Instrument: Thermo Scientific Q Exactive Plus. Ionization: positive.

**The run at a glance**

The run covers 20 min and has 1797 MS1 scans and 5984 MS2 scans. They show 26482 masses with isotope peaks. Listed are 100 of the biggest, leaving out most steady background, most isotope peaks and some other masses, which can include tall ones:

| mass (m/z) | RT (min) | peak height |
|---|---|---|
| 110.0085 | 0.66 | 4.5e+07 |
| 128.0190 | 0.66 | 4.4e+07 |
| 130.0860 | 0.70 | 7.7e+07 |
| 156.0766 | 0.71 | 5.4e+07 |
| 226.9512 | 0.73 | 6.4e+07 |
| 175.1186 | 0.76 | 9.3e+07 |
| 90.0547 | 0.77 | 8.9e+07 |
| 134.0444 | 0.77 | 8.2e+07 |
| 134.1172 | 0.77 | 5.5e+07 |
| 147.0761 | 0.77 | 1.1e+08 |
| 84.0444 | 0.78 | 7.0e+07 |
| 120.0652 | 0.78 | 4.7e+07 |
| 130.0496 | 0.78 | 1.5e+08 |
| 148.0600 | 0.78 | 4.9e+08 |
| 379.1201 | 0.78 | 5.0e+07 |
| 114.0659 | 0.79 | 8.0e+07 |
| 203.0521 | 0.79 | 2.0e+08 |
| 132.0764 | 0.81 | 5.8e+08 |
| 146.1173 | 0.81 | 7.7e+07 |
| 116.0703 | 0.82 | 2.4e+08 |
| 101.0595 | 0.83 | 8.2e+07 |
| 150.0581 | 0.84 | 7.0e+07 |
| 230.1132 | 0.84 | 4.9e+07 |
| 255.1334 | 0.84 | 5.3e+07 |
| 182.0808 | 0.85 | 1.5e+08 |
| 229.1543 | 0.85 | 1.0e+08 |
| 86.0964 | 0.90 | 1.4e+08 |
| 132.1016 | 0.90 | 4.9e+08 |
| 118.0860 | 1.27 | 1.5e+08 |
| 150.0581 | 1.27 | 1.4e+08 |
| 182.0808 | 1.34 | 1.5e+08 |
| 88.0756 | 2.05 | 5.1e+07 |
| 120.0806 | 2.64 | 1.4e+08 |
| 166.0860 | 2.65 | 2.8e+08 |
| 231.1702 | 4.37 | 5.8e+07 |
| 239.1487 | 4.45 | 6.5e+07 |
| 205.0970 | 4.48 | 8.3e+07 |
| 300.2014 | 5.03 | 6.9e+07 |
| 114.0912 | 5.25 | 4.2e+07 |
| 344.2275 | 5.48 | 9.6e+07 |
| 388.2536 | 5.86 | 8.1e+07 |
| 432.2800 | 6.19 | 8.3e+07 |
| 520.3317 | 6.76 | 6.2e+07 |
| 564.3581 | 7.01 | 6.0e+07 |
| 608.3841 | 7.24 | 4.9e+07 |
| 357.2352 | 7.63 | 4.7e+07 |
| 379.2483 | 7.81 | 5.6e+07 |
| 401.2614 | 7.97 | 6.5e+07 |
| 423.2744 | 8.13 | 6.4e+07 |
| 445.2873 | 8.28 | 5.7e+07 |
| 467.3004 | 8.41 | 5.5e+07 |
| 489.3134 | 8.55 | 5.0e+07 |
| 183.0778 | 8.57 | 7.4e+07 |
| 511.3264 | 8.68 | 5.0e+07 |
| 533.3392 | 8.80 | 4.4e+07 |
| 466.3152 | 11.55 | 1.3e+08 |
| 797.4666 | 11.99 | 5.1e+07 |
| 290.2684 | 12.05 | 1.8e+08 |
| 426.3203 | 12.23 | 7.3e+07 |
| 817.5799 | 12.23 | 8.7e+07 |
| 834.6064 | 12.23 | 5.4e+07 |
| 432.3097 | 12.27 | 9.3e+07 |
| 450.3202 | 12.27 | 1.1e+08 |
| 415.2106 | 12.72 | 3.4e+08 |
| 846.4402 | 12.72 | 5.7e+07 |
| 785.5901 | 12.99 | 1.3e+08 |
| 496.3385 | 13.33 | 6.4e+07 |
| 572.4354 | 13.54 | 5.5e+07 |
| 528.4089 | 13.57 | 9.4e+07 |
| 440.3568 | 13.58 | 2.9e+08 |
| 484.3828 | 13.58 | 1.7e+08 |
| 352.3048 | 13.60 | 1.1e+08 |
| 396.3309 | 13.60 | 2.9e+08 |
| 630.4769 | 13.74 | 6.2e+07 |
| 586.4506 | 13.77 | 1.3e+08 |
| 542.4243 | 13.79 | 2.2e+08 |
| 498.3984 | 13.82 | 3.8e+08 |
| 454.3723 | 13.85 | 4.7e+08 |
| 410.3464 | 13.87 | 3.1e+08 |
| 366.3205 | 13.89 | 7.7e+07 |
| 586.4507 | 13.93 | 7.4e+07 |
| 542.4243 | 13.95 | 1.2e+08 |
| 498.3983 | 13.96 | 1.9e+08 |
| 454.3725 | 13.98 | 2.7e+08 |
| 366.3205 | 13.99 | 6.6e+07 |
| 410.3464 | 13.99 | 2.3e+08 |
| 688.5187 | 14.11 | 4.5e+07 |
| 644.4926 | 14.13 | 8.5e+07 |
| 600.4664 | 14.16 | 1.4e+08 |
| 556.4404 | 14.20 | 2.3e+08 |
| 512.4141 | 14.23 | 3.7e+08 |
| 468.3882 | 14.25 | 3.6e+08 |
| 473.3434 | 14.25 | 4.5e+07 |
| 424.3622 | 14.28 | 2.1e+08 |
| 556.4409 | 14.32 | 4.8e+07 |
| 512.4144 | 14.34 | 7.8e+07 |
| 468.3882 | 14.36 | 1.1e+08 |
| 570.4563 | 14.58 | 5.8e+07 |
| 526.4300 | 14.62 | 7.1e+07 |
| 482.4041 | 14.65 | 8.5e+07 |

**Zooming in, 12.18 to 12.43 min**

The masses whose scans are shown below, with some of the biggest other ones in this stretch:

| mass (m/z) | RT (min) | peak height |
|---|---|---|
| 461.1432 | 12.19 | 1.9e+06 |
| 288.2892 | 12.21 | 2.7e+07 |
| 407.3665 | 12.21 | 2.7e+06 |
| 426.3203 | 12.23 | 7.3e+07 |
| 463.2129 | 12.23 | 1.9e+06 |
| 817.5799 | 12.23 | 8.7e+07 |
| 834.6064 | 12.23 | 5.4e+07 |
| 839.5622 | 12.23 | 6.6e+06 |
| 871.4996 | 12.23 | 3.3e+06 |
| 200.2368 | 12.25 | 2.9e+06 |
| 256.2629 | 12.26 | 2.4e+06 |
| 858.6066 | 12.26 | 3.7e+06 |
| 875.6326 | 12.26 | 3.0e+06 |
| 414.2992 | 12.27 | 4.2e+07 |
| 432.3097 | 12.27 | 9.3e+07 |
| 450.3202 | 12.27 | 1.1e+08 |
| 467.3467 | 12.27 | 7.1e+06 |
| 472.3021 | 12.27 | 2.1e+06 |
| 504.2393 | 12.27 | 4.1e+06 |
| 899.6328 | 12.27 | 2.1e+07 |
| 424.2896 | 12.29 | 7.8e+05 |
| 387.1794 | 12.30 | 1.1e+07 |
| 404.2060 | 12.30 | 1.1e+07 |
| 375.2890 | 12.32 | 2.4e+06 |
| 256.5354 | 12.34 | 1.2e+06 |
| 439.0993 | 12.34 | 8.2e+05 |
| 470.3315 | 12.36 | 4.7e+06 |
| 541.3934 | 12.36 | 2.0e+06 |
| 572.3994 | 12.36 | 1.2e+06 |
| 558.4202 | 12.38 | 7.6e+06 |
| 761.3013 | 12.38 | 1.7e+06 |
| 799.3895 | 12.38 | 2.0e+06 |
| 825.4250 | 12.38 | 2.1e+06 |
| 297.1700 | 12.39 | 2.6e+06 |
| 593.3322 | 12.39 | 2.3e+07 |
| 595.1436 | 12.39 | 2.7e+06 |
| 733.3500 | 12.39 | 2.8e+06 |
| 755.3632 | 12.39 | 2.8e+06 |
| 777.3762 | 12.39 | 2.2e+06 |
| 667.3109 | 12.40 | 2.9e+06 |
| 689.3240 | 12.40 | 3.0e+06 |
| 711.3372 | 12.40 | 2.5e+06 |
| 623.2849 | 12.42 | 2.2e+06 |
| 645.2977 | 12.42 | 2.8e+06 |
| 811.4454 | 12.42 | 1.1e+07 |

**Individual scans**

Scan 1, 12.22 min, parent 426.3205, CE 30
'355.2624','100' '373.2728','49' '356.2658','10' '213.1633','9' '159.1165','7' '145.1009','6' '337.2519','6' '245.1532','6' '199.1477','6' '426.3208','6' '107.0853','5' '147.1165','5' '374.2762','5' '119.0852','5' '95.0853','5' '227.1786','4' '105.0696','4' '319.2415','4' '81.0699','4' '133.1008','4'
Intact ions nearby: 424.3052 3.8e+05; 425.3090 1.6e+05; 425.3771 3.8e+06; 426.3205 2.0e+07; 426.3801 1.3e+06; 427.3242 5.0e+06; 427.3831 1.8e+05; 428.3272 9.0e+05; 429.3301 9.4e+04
[M+NH4]+ of cholic acid (C24H40O5); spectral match. CC(CCC(=O)O)C1CCC2C3C(O)CC4CC(O)CCC4(C)C3CC(O)C12C Isomers are not excluded. Belongs to Steroids and steroid derivatives.
Fragment ions: m/z 81.0699 C6H9+; m/z 95.0853 C7H11+; m/z 105.0696 C8H9+; m/z 107.0853 C8H11+; m/z 119.0852 C9H11+; m/z 145.1009 C11H13+; m/z 147.1165 C11H15+; m/z 159.1165 C12H15+; m/z 199.1477 C15H19+; m/z 213.1633 C16H21+; m/z 227.1786 C17H23+; m/z 337.2519 C24H33O+; m/z 355.2624 C24H35O2+; m/z 373.2728 C24H37O3+ loss of 2 H2O + NH3; m/z 426.3208 precursor

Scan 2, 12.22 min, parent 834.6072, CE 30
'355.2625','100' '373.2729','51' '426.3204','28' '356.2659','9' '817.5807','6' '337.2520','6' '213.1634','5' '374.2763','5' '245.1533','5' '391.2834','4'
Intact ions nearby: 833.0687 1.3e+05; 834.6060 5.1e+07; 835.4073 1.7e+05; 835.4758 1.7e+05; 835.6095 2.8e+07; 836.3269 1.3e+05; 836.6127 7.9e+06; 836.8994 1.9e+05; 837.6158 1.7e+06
Elutes with scan 1, and together they fit one molecule, C24H40O5, as [M+NH4]+ there and [2M+NH4]+ here. That would make the ion C48H84NO10+.
Fragment ions: m/z 213.1634 C16H21+; m/z 245.1533 C16H21O2+; m/z 337.2520 C24H33O+; m/z 355.2625 C24H35O2+; m/z 373.2729 C24H37O3+; m/z 391.2834 C24H39O4+; m/z 426.3204 C24H44NO5+; m/z 817.5807 C48H81O10+ loss of NH3

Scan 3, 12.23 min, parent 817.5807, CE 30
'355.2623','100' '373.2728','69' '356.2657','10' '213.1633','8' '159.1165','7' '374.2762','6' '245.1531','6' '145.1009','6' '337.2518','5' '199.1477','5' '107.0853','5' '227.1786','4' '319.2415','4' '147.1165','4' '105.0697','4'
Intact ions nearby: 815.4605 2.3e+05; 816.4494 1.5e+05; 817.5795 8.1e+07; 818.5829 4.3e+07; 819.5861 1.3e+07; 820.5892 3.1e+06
Comes out with scan 1, and the two masses fit one molecule, C24H40O5, as [M+NH4]+ there and [2M+H]+ here. The ion is then C48H81O10+.
Fragment ions: m/z 105.0697 C8H9+; m/z 107.0853 C8H11+; m/z 145.1009 C11H13+; m/z 147.1165 C11H15+; m/z 159.1165 C12H15+; m/z 199.1477 C15H19+; m/z 213.1633 C16H21+; m/z 227.1786 C17H23+; m/z 245.1531 C16H21O2+; m/z 319.2415 C24H31+; m/z 337.2518 C24H33O+; m/z 355.2623 C24H35O2+; m/z 373.2728 C24H37O3+

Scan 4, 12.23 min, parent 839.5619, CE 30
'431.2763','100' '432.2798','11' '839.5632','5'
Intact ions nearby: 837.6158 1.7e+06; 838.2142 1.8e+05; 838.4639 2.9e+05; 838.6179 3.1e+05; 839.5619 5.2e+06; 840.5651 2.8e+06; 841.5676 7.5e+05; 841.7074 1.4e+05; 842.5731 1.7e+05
Comes out with scan 1, and together they fit one molecule, C24H40O5, as [M+NH4]+ there and [2M+Na]+ here. That would make the ion C48H80NaO10+.
Fragment ions: m/z 431.2763 C24H40NaO5+; m/z 839.5632 precursor

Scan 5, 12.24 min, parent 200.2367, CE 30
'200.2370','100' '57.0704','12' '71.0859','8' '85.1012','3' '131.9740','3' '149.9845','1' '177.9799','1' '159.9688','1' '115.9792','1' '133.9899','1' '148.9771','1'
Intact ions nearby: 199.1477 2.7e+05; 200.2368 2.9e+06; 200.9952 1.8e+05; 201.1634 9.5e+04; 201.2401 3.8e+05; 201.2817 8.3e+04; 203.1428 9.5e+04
Ion formula C13H30N+; adduct and structure open. (p = 1.00).
Fragment ions: m/z 57.0704 C4H9+ loss of C9H21N; m/z 71.0859 C5H11+ loss of C8H19N; m/z 85.1012 C6H13+ loss of C7H17N; m/z 200.2370 precursor

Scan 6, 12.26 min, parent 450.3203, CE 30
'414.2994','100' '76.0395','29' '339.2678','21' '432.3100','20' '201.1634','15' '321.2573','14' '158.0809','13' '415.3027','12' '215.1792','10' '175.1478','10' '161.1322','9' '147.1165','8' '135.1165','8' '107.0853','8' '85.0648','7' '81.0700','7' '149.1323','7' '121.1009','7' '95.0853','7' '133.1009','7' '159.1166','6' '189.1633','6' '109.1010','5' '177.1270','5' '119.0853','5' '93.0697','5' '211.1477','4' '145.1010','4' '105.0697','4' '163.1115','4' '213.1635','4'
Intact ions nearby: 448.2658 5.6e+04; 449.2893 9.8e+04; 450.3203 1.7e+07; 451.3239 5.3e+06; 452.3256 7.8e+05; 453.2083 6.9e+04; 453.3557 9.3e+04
[M+H]+ of Glycoursodeoxycholic acid (C26H43NO5); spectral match. CC(CCC(=O)NCC(=O)O)C1CCC2C3C(O)CC4CC(O)CCC4(C)C3CCC12C The spectrum does not separate it from glycodeoxycholic acid (CC(CCC(=O)NCC(=O)O)C1CCC2C3CCC4CC(O)CCC4(C)C3CC(O)C12C).
Fragment ions: m/z 76.0395 C2H6NO2+; m/z 81.0700 C6H9+; m/z 85.0648 C5H9O+; m/z 93.0697 C7H9+; m/z 95.0853 C7H11+; m/z 105.0697 C8H9+; m/z 107.0853 C8H11+; m/z 109.1010 C8H13+; m/z 119.0853 C9H11+; m/z 121.1009 C9H13+; m/z 135.1165 C10H15+; m/z 145.1010 C11H13+; m/z 147.1165 C11H15+; m/z 149.1323 C11H17+; m/z 158.0809 C7H12NO3+; m/z 159.1166 C12H15+; m/z 161.1322 C12H17+; m/z 163.1115 C11H15O+; m/z 175.1478 C13H19+; m/z 177.1270 C12H17O+; m/z 189.1633 C14H21+; m/z 201.1634 C15H21+; m/z 211.1477 C16H19+; m/z 213.1635 C16H21+; m/z 215.1792 C16H23+; m/z 321.2573 C24H33+; m/z 339.2678 C24H35O+; m/z 414.2994 C26H40NO3+ loss of 2 H2O; m/z 432.3100 C26H42NO4+ loss of H2O

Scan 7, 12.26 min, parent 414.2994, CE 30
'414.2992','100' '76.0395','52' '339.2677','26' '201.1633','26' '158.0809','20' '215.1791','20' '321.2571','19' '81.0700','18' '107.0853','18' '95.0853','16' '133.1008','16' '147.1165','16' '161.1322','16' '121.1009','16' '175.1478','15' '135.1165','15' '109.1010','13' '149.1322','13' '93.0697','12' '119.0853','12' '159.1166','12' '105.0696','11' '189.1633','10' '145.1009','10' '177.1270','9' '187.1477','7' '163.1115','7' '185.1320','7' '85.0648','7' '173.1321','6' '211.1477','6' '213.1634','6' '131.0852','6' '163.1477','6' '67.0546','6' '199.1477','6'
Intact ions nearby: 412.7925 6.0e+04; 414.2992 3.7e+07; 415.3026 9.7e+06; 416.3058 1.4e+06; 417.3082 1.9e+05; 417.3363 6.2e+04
Appears at about the same time as scan 6, and together they fit one molecule, C26H43NO5, as [M+H]+ there and [M+H-2H2O]+ here. So this ion is probably C26H40NO3+.
Fragment ions: m/z 67.0546 C5H7+; m/z 76.0395 C2H6NO2+; m/z 81.0700 C6H9+; m/z 85.0648 C5H9O+; m/z 93.0697 C7H9+; m/z 95.0853 C7H11+; m/z 105.0696 C8H9+; m/z 107.0853 C8H11+; m/z 109.1010 C8H13+; m/z 119.0853 C9H11+; m/z 121.1009 C9H13+; m/z 131.0852 C10H11+; m/z 135.1165 C10H15+; m/z 145.1009 C11H13+; m/z 147.1165 C11H15+; m/z 149.1322 C11H17+; m/z 158.0809 C7H12NO3+; m/z 159.1166 C12H15+; m/z 161.1322 C12H17+; m/z 163.1115 C11H15O+; m/z 163.1477 C12H19+; m/z 173.1321 C13H17+; m/z 175.1478 C13H19+; m/z 177.1270 C12H17O+; m/z 185.1320 C14H17+; m/z 187.1477 C14H19+; m/z 189.1633 C14H21+; m/z 199.1477 C15H19+; m/z 201.1633 C15H21+; m/z 211.1477 C16H19+; m/z 213.1634 C16H21+; m/z 215.1791 C16H23+ loss of C10H17NO3; m/z 321.2571 C24H33+ loss of C2H7NO3; m/z 339.2677 C24H35O+ loss of C2H5NO2; m/z 414.2992 precursor

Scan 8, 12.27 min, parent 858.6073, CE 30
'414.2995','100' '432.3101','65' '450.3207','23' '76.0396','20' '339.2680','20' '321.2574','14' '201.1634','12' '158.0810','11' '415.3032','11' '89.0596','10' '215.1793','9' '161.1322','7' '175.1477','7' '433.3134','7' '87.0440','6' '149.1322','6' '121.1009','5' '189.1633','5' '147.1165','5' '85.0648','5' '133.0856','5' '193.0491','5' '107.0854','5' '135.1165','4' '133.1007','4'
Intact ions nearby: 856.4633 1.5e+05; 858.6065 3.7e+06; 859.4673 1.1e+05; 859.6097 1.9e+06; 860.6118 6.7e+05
Best ion formula, uncertain: C50H84NO10+. This ion alone may not settle the call. (p = 0.53).
Fragment ions: m/z 76.0396 C2H6NO2+; m/z 85.0648 C5H9O+; m/z 87.0440 C4H7O2+; m/z 107.0854 C8H11+; m/z 121.1009 C9H13+; m/z 135.1165 C10H15+; m/z 147.1165 C11H15+; m/z 149.1322 C11H17+; m/z 158.0810 C7H12NO3+; m/z 161.1322 C12H17+; m/z 175.1477 C13H19+; m/z 189.1633 C14H21+; m/z 193.0491 C10H9O4+; m/z 201.1634 C15H21+; m/z 215.1793 C16H23+; m/z 321.2574 C24H33+; m/z 339.2680 C24H35O+; m/z 414.2995 C26H40NO3+; m/z 432.3101 C26H42NO4+; m/z 450.3207 C26H44NO5+

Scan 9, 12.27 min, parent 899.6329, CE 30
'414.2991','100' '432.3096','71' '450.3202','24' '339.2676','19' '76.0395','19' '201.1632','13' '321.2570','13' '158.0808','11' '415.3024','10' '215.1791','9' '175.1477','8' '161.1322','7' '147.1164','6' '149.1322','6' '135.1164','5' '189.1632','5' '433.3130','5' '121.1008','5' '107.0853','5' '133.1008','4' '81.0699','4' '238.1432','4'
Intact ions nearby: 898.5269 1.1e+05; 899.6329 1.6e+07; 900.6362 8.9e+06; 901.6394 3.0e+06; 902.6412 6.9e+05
Comes out with scan 6, and the two masses fit one molecule, C26H43NO5, as [M+H]+ there and [2M+H]+ here. So this ion is probably C52H87N2O10+.
Fragment ions: m/z 76.0395 C2H6NO2+; m/z 81.0699 C6H9+; m/z 107.0853 C8H11+; m/z 121.1008 C9H13+; m/z 135.1164 C10H15+; m/z 147.1164 C11H15+; m/z 149.1322 C11H17+; m/z 158.0808 C7H12NO3+; m/z 161.1322 C12H17+; m/z 175.1477 C13H19+; m/z 189.1632 C14H21+; m/z 201.1632 C15H21+; m/z 215.1791 C16H23+; m/z 238.1432 C13H20NO3+; m/z 321.2570 C24H33+; m/z 339.2676 C24H35O+; m/z 414.2991 C26H40NO3+; m/z 432.3096 C26H42NO4+; m/z 450.3202 C26H44NO5+

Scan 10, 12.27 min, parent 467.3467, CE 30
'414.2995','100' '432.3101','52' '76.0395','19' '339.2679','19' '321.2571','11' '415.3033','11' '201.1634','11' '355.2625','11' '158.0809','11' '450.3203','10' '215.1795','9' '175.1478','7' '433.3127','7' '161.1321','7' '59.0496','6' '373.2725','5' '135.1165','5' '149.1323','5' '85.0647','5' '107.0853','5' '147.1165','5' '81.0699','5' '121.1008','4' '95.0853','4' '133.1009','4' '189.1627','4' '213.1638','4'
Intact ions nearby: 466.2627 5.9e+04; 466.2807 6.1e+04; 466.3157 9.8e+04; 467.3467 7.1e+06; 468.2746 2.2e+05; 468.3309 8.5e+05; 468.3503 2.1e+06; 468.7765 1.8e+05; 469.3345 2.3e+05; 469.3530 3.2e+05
Appears at about the same time as scan 6, and the two masses fit one molecule, C26H43NO5, as [M+H]+ there and [M+NH4]+ here. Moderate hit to Glycoursodeoxycholic acid, CC(CCC(=O)NCC(=O)O)C1CCC2C3C(O)CC4CC(O)CCC4(C)C3CCC12C; C26H43NO5 as [M+NH4]+. The formula is firmer than the structure.
Fragment ions: m/z 76.0395 C2H6NO2+; m/z 81.0699 C6H9+; m/z 147.1165 C11H15+; m/z 149.1323 C11H17+; m/z 158.0809 C7H12NO3+; m/z 161.1321 C12H17+; m/z 175.1478 C13H19+; m/z 189.1627 C14H21+; m/z 201.1634 C15H21+; m/z 213.1638 C16H21+; m/z 215.1795 C16H23+; m/z 321.2571 C24H33+; m/z 339.2679 C24H35O+; m/z 414.2995 C26H40NO3+ loss of 2 H2O + NH3; m/z 432.3101 C26H42NO4+ loss of H2O + NH3; m/z 450.3203 C26H44NO5+ loss of NH3

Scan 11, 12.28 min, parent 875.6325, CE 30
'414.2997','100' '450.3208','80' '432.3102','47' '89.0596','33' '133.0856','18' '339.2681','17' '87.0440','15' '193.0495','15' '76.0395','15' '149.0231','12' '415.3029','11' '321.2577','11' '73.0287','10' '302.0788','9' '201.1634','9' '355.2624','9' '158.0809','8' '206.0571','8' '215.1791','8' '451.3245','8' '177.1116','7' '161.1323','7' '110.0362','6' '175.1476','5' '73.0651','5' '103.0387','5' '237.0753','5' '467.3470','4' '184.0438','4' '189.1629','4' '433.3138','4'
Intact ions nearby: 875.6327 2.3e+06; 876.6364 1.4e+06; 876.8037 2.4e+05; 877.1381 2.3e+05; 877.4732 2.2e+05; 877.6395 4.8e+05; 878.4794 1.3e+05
Best ion formula, uncertain: C50H87N2O10+. This ion alone may not settle the call. (p = 0.72).
Fragment ions: m/z 73.0287 C3H5O2+; m/z 73.0651 C4H9O+; m/z 76.0395 C2H6NO2+; m/z 87.0440 C4H7O2+; m/z 103.0387 C4H7O3+; m/z 149.0231 C8H5O3+; m/z 158.0809 C7H12NO3+; m/z 161.1323 C12H17+; m/z 175.1476 C13H19+; m/z 189.1629 C14H21+; m/z 193.0495 C10H9O4+; m/z 201.1634 C15H21+; m/z 215.1791 C16H23+; m/z 237.0753 C12H13O5+; m/z 321.2577 C24H33+; m/z 339.2681 C24H35O+; m/z 355.2624 C24H35O2+; m/z 414.2997 C26H40NO3+; m/z 432.3102 C26H42NO4+; m/z 450.3208 C26H44NO5+; m/z 467.3470 C26H47N2O5+

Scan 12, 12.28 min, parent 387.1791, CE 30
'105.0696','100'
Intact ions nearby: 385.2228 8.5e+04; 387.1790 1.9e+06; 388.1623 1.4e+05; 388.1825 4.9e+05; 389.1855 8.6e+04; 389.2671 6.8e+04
Tentatively Cc1ccc(C2OC3COC(c4ccc(C)cc4)OC3C(C(O)CO)O2)cc1 (C22H26O6, [M+H]+). (p = 0.51).
Structure candidates for C22H26O6 [M+H]+, most likely first: Cc1ccc(C2OC3COC(c4ccc(C)cc4)OC3C(C(O)CO)O2)cc1 (0.51); Cc1ccc(C2OCC(C3OC(c4ccc(C)cc4)OC3C(O)CO)O2)cc1 (0.05); Cc1ccc(C2OCC(C(O)C(O)C3COC(c4ccc(C)cc4)O3)O2)cc1 (0.04); something else (0.40)
Fragment ions: m/z 105.0696 C8H9+

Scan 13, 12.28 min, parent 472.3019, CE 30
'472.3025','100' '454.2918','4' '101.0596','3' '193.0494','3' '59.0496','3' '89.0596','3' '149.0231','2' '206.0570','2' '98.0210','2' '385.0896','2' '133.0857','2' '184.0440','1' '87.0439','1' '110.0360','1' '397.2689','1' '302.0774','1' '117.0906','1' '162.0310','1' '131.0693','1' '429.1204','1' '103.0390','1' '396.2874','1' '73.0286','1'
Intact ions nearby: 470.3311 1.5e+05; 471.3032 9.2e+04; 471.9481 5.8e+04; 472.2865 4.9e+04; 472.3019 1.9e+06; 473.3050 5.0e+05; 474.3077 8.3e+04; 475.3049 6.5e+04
Appears at about the same time as scan 6, and the two masses fit one molecule, C26H43NO5, as [M+H]+ there and [M+Na]+ here. So this ion is probably C26H43NNaO5+.
Structure candidates for C26H43NO5 [M+Na]+, most likely first: glycodeoxycholic acid, CC(CCC(=O)NCC(=O)O)C1CCC2C3CCC4CC(O)CCC4(C)C3CC(O)C12C (0.28); CC(CCC(=O)NCC(=O)O)C1CCC2C3C(O)CC4CCCCC4(C)C3CC(O)C12C (in silico) (0.03); something else (0.69)
Fragment ions: m/z 59.0496 C3H7O+; m/z 73.0286 C3H5O2+; m/z 87.0439 C4H7O2+; m/z 98.0210 C2H5NNaO2+; m/z 101.0596 C5H9O2+; m/z 103.0390 C4H7O3+; m/z 110.0360 C6H6O2+•; m/z 117.0906 C6H13O2+; m/z 131.0693 C6H11O3+; m/z 149.0231 C8H5O3+; m/z 193.0494 C10H9O4+; m/z 454.2918 C26H41NNaO4+ loss of H2O; m/z 472.3025 precursor

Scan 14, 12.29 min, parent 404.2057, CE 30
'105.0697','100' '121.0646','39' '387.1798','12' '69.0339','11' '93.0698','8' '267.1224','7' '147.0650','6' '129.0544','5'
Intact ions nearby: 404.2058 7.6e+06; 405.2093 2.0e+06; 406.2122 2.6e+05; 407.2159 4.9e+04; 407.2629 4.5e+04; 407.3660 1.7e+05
Elutes with scan 12, and the two masses fit one molecule, C22H26O6, as [M+H]+ there and [M+NH4]+ here. The ion is then C22H30NO6+.
Structure candidates for C22H26O6 [M+NH4]+, most likely first: Cc1ccc(C2OC3COC(c4ccc(C)cc4)OC3C(C(O)CO)O2)cc1 (0.47); Cc1ccc(C2OCC(C(O)C(O)C3COC(c4ccc(C)cc4)O3)O2)cc1 (0.09); Cc1ccccc1C1OC2COC(c3ccccc3C)OC2C(C(O)CO)O1 (0.04); Cc1ccc(C2OCC(C3OC(c4ccc(C)cc4)OC3C(O)CO)O2)cc1 (0.03); something else (0.37)
Fragment ions: m/z 69.0339 C4H5O+; m/z 93.0698 C7H9+; m/z 105.0697 C8H9+; m/z 121.0646 C8H9O+; m/z 129.0544 C6H9O3+; m/z 147.0650 C6H11O4+; m/z 267.1224 C14H19O5+ loss of C8H11NO; m/z 387.1798 C22H27O6+ loss of NH3

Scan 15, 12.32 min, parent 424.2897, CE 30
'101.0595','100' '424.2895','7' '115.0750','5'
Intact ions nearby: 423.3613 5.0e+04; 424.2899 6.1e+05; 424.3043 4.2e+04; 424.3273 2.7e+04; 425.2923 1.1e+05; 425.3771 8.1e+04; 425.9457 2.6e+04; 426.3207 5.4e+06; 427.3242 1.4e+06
Formula C20H38O8 ([M+NH4]+), rings plus double bonds: 2. No structure assigned.
Fragment ions: m/z 101.0595 C5H9O2+; m/z 115.0750 C6H11O2+; m/z 424.2895 precursor

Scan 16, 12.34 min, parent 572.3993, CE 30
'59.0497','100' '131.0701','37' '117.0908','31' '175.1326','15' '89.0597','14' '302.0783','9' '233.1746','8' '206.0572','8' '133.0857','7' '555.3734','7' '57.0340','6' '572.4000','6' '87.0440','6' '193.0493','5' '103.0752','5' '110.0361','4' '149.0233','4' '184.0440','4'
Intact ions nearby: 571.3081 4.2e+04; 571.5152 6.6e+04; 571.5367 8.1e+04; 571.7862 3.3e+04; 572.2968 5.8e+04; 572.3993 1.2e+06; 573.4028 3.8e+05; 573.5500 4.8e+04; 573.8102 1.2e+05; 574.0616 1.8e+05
Best ion formula, uncertain: C27H58NO11+. (p = 0.51).
Fragment ions: m/z 57.0340 C3H5O+; m/z 59.0497 C3H7O+; m/z 87.0440 C4H7O2+; m/z 89.0597 C4H9O2+; m/z 103.0752 C5H11O2+; m/z 117.0908 C6H13O2+; m/z 131.0701 C6H11O3+; m/z 149.0233 C8H5O3+; m/z 175.1326 C9H19O3+; m/z 184.0440 C4H10NO7+; m/z 193.0493 C10H9O4+; m/z 233.1746 C12H25O4+; m/z 555.3734 C27H55O11+ loss of NH3; m/z 572.4000 precursor

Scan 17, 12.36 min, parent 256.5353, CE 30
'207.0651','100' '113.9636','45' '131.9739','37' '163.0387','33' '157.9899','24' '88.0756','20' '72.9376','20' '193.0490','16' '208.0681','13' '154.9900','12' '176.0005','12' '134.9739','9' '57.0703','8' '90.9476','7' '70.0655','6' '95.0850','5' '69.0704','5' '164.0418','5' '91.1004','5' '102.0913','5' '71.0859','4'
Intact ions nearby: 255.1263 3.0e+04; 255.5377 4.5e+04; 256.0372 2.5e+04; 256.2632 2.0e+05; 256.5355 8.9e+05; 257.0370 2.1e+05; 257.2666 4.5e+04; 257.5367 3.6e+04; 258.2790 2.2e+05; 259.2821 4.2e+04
No confident formula. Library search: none.

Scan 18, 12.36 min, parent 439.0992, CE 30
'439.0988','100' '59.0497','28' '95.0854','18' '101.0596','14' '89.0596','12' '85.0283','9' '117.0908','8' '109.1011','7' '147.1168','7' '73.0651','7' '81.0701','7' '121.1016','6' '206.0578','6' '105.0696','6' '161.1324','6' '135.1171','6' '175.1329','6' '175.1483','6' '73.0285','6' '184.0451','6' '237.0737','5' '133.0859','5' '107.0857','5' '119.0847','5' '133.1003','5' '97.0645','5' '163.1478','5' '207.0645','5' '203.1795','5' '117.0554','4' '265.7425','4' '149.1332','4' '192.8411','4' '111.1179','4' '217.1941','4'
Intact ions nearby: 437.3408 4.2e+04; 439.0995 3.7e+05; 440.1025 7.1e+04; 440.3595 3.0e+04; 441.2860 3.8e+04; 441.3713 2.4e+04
Best ion formula, uncertain: C21H20NaO9+. (p = 0.58).
Fragment ions: m/z 59.0497 C3H7O+; m/z 73.0285 C3H5O2+; m/z 73.0651 C4H9O+; m/z 81.0701 C6H9+; m/z 85.0283 C4H5O2+; m/z 89.0596 C4H9O2+; m/z 95.0854 C7H11+; m/z 97.0645 C6H9O+; m/z 101.0596 C5H9O2+; m/z 105.0696 C8H9+; m/z 107.0857 C8H11+; m/z 109.1011 C8H13+; m/z 117.0554 C5H9O3+; m/z 117.0908 C6H13O2+; m/z 119.0847 C9H11+; m/z 121.1016 C9H13+; m/z 135.1171 C10H15+; m/z 147.1168 C11H15+; m/z 206.0578 C11H10O4+•; m/z 207.0645 C11H11O4+; m/z 237.0737 C10H14NaO5+; m/z 439.0988 precursor

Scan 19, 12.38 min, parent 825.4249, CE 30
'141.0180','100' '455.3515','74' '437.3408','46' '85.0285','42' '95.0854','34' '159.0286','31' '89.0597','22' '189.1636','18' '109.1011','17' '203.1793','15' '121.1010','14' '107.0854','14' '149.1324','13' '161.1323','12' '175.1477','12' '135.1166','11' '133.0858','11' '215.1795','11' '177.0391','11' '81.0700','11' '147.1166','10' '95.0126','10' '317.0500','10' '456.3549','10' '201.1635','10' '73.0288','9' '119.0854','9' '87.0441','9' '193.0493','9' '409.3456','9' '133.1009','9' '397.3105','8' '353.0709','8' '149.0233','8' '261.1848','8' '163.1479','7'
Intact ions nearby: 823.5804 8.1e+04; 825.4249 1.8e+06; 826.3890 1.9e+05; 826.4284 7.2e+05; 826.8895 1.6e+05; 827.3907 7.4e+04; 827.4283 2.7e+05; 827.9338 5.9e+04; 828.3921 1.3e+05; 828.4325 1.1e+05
Likely formula C42H64O16 ([M+H]+, ion C42H65O16+). (p = 0.96). Likely class: Prenol lipids.
Fragment ions: m/z 73.0288 C3H5O2+; m/z 81.0700 C6H9+; m/z 85.0285 C4H5O2+; m/z 87.0441 C4H7O2+; m/z 89.0597 C4H9O2+; m/z 95.0126 C5H3O2+; m/z 95.0854 C7H11+; m/z 107.0854 C8H11+; m/z 109.1011 C8H13+; m/z 119.0854 C9H11+; m/z 121.1010 C9H13+; m/z 135.1166 C10H15+; m/z 141.0180 C6H5O4+; m/z 147.1166 C11H15+; m/z 149.0233 C8H5O3+; m/z 149.1324 C11H17+; m/z 159.0286 C6H7O5+; m/z 161.1323 C12H17+; m/z 163.1479 C12H19+; m/z 175.1477 C13H19+; m/z 177.0391 C6H9O6+; m/z 189.1636 C14H21+; m/z 193.0493 C10H9O4+; m/z 201.1635 C15H21+; m/z 203.1793 C15H23+; m/z 215.1795 C16H23+; m/z 261.1848 C17H25O2+; m/z 317.0500 C12H13O10+; m/z 353.0709 C12H17O12+; m/z 397.3105 C27H41O2+; m/z 409.3456 C29H45O+; m/z 437.3408 C30H45O2+; m/z 455.3515 C30H47O3+

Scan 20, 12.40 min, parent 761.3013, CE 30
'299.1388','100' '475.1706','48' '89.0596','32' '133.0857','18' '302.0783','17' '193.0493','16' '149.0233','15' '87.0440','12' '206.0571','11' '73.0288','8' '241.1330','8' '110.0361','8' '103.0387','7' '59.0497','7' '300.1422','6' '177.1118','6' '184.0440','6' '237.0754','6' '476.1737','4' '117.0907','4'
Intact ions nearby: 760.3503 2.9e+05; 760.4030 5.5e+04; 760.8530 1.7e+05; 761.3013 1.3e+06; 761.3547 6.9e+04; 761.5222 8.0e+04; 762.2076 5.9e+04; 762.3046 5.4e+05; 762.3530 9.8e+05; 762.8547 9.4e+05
Likely formula C39H44N4O12 ([M+H]+, ion C39H45N4O12+). (p = 0.74). Likely class: Tetrapyrroles and derivatives.
Structure candidates for C39H44N4O12 [M+H]+, most likely first: Bilirubin glucuronide, C=CC1=C(C)C(=Cc2[nH]c(Cc3[nH]c(C=C4NC(=O)C(C)=C4C=C)c(C)c3CCC(=O)O)c(CCC(=O)OC3OC(C(=O)O)C(O)C(O)C3O)c2C)NC1=O (0.22); mono(glucosyluronic acid)bilirubin, C=CC1=C(C)C(=Cc2[nH]c(Cc3[nH]c(C=C4NC(=O)C(C)=C4C=C)c(C)c3CCC(=O)OC3OC(C(=O)O)C(O)C(O)C3O)c(CCC(=O)O)c2C)NC1=O (0.13); C=CC1=C(C)C(=Cc2[nH]c(Cc3[nH]c(C=C4NC(=O)C(C)=C4C=C)c(C)c3CCC(=O)O)c(CCC(=O)OC3C(O)OC(C(=O)O)C(O)C3O)c2C)NC1=O (0.06); C=CC1=C(C)C(=CC2=NC(Cc3[nH]c(C=C4NC(=O)C(C)=C4C=C)c(C)c3CCC(=O)OC3OC(C(=O)O)C(O)C(O)C3O)C(CCC(=O)O)=C2C)NC1=O (0.06); C=CC1=C(C)C(=Cc2[nH]c(Cc3[nH]c(C=C4NC(=O)C(C)=C4C=C)c(C)c3CCC(=O)OC3C(O)C(O)OC(C(=O)O)C3O)c(CCC(=O)O)c2C)NC1=O (0.04); something else (0.49)
Fragment ions: m/z 59.0497 C3H7O+; m/z 73.0288 C3H5O2+; m/z 87.0440 C4H7O2+; m/z 89.0596 C4H9O2+; m/z 103.0387 C4H7O3+; m/z 117.0907 C6H13O2+; m/z 149.0233 C8H5O3+; m/z 177.1118 C8H17O4+; m/z 193.0493 C10H9O4+; m/z 206.0571 C11H10O4+•; m/z 237.0754 C12H13O5+; m/z 241.1330 C15H17N2O+; m/z 299.1388 C17H19N2O3+; m/z 475.1706 C23H27N2O9+

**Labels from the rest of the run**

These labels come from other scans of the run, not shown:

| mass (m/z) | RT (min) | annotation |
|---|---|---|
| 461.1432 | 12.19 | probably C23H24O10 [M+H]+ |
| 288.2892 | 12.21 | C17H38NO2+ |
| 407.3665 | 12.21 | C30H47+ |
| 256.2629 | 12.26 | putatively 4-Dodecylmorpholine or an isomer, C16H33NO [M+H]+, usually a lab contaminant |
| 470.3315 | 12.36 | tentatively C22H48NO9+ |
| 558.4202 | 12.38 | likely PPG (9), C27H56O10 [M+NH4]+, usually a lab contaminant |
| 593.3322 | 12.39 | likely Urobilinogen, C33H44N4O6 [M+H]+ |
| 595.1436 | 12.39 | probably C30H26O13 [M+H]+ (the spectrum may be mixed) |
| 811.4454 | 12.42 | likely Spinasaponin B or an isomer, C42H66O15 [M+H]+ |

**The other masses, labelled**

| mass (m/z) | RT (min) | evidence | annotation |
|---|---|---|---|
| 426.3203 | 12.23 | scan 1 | putatively cholic acid, C24H40O5 [M+NH4]+ |
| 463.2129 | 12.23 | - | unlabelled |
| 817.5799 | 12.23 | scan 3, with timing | probably [2M+H]+ of the molecule that gives 426.3203 (putatively cholic acid) |
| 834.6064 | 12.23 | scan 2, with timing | probably [2M+NH4]+ of the molecule that gives 426.3203 (putatively cholic acid) |
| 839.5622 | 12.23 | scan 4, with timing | probably [2M+Na]+ of the molecule that gives 426.3203 (putatively cholic acid) |
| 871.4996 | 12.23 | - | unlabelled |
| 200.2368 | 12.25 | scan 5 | C13H30N+ |
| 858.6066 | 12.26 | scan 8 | tentatively C50H84NO10+ |
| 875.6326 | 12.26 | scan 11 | tentatively C50H87N2O10+ |
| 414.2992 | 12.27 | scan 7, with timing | probably [M+H-2H2O]+ of the molecule that gives 450.3202 (putatively Glycoursodeoxycholic acid or an isomer) |
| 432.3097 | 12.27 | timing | probably [M+H-H2O]+ of the molecule that gives 450.3202 (putatively Glycoursodeoxycholic acid or an isomer) |
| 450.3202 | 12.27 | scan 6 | putatively Glycoursodeoxycholic acid or an isomer, C26H43NO5 [M+H]+ |
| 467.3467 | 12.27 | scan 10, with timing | probably [M+NH4]+ of the molecule that gives 450.3202 (putatively Glycoursodeoxycholic acid or an isomer) |
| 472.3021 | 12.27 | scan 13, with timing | probably [M+Na]+ of the molecule that gives 450.3202 (putatively Glycoursodeoxycholic acid or an isomer) |
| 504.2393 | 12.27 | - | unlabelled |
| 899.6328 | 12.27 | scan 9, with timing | probably [2M+H]+ of the molecule that gives 450.3202 (putatively Glycoursodeoxycholic acid or an isomer) |
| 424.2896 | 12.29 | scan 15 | probably C20H38O8 [M+NH4]+ |
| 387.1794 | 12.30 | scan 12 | tentatively Cc1ccc(C2OC3COC(c4ccc(C)cc4)OC3C(C(O)CO)O2)cc1, C22H26O6 [M+H]+ |
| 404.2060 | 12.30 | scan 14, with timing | probably [M+NH4]+ of the molecule that gives 387.1794 (C22H26O6) |
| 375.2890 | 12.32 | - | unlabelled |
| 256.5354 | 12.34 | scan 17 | unlabelled |
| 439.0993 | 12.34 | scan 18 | tentatively C21H20NaO9+ |
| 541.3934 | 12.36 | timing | probably [M+H]+ of the molecule that gives 558.4202 (likely PPG (9)), usually a lab contaminant |
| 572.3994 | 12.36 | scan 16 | tentatively C27H58NO11+ |
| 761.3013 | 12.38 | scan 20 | probably C39H44N4O12 [M+H]+ |
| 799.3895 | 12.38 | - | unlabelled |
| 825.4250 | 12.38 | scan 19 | probably C42H64O16 [M+H]+ |
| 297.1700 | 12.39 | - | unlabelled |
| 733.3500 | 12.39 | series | likely a PEG-type polymer or detergent, one of a series with steps of C2H4O |
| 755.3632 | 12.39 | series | likely a PEG-type polymer or detergent, one of a series with steps of C2H4O |
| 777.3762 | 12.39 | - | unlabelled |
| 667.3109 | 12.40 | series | likely a PEG-type polymer or detergent, one of a series with steps of C2H4O |
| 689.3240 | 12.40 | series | likely a PEG-type polymer or detergent, one of a series with steps of C2H4O |
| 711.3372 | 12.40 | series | likely a PEG-type polymer or detergent, one of a series with steps of C2H4O |
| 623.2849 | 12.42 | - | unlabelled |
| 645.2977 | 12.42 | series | likely a PEG-type polymer or detergent, one of a series with steps of C2H4O |

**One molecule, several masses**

- At 12.23 min, 4 masses probably come from one molecule, putatively cholic acid (C24H40O5): 426.3203 [M+NH4]+, 817.5799 [2M+H]+, 839.5622 [2M+Na]+ and 834.6064 [2M+NH4]+.
- At 12.27 min, 6 masses probably come from one molecule, putatively Glycoursodeoxycholic acid or an isomer (C26H43NO5): 450.3202 [M+H]+, 472.3021 [M+Na]+, 467.3467 [M+NH4]+, 432.3097 [M+H-H2O]+, 414.2992 [M+H-2H2O]+ and 899.6328 [2M+H]+.
- At 12.30 min, 2 masses probably come from one molecule, tentatively Cc1ccc(C2OC3COC(c4ccc(C)cc4)OC3C(C(O)CO)O2)cc1 (C22H26O6): 387.1794 [M+H]+ and 404.2060 [M+NH4]+.
- At 12.38 min, 2 masses probably come from one molecule, likely PPG (9) (C27H56O10), usually a lab contaminant: 558.4202 [M+NH4]+ and 541.3934 [M+H]+.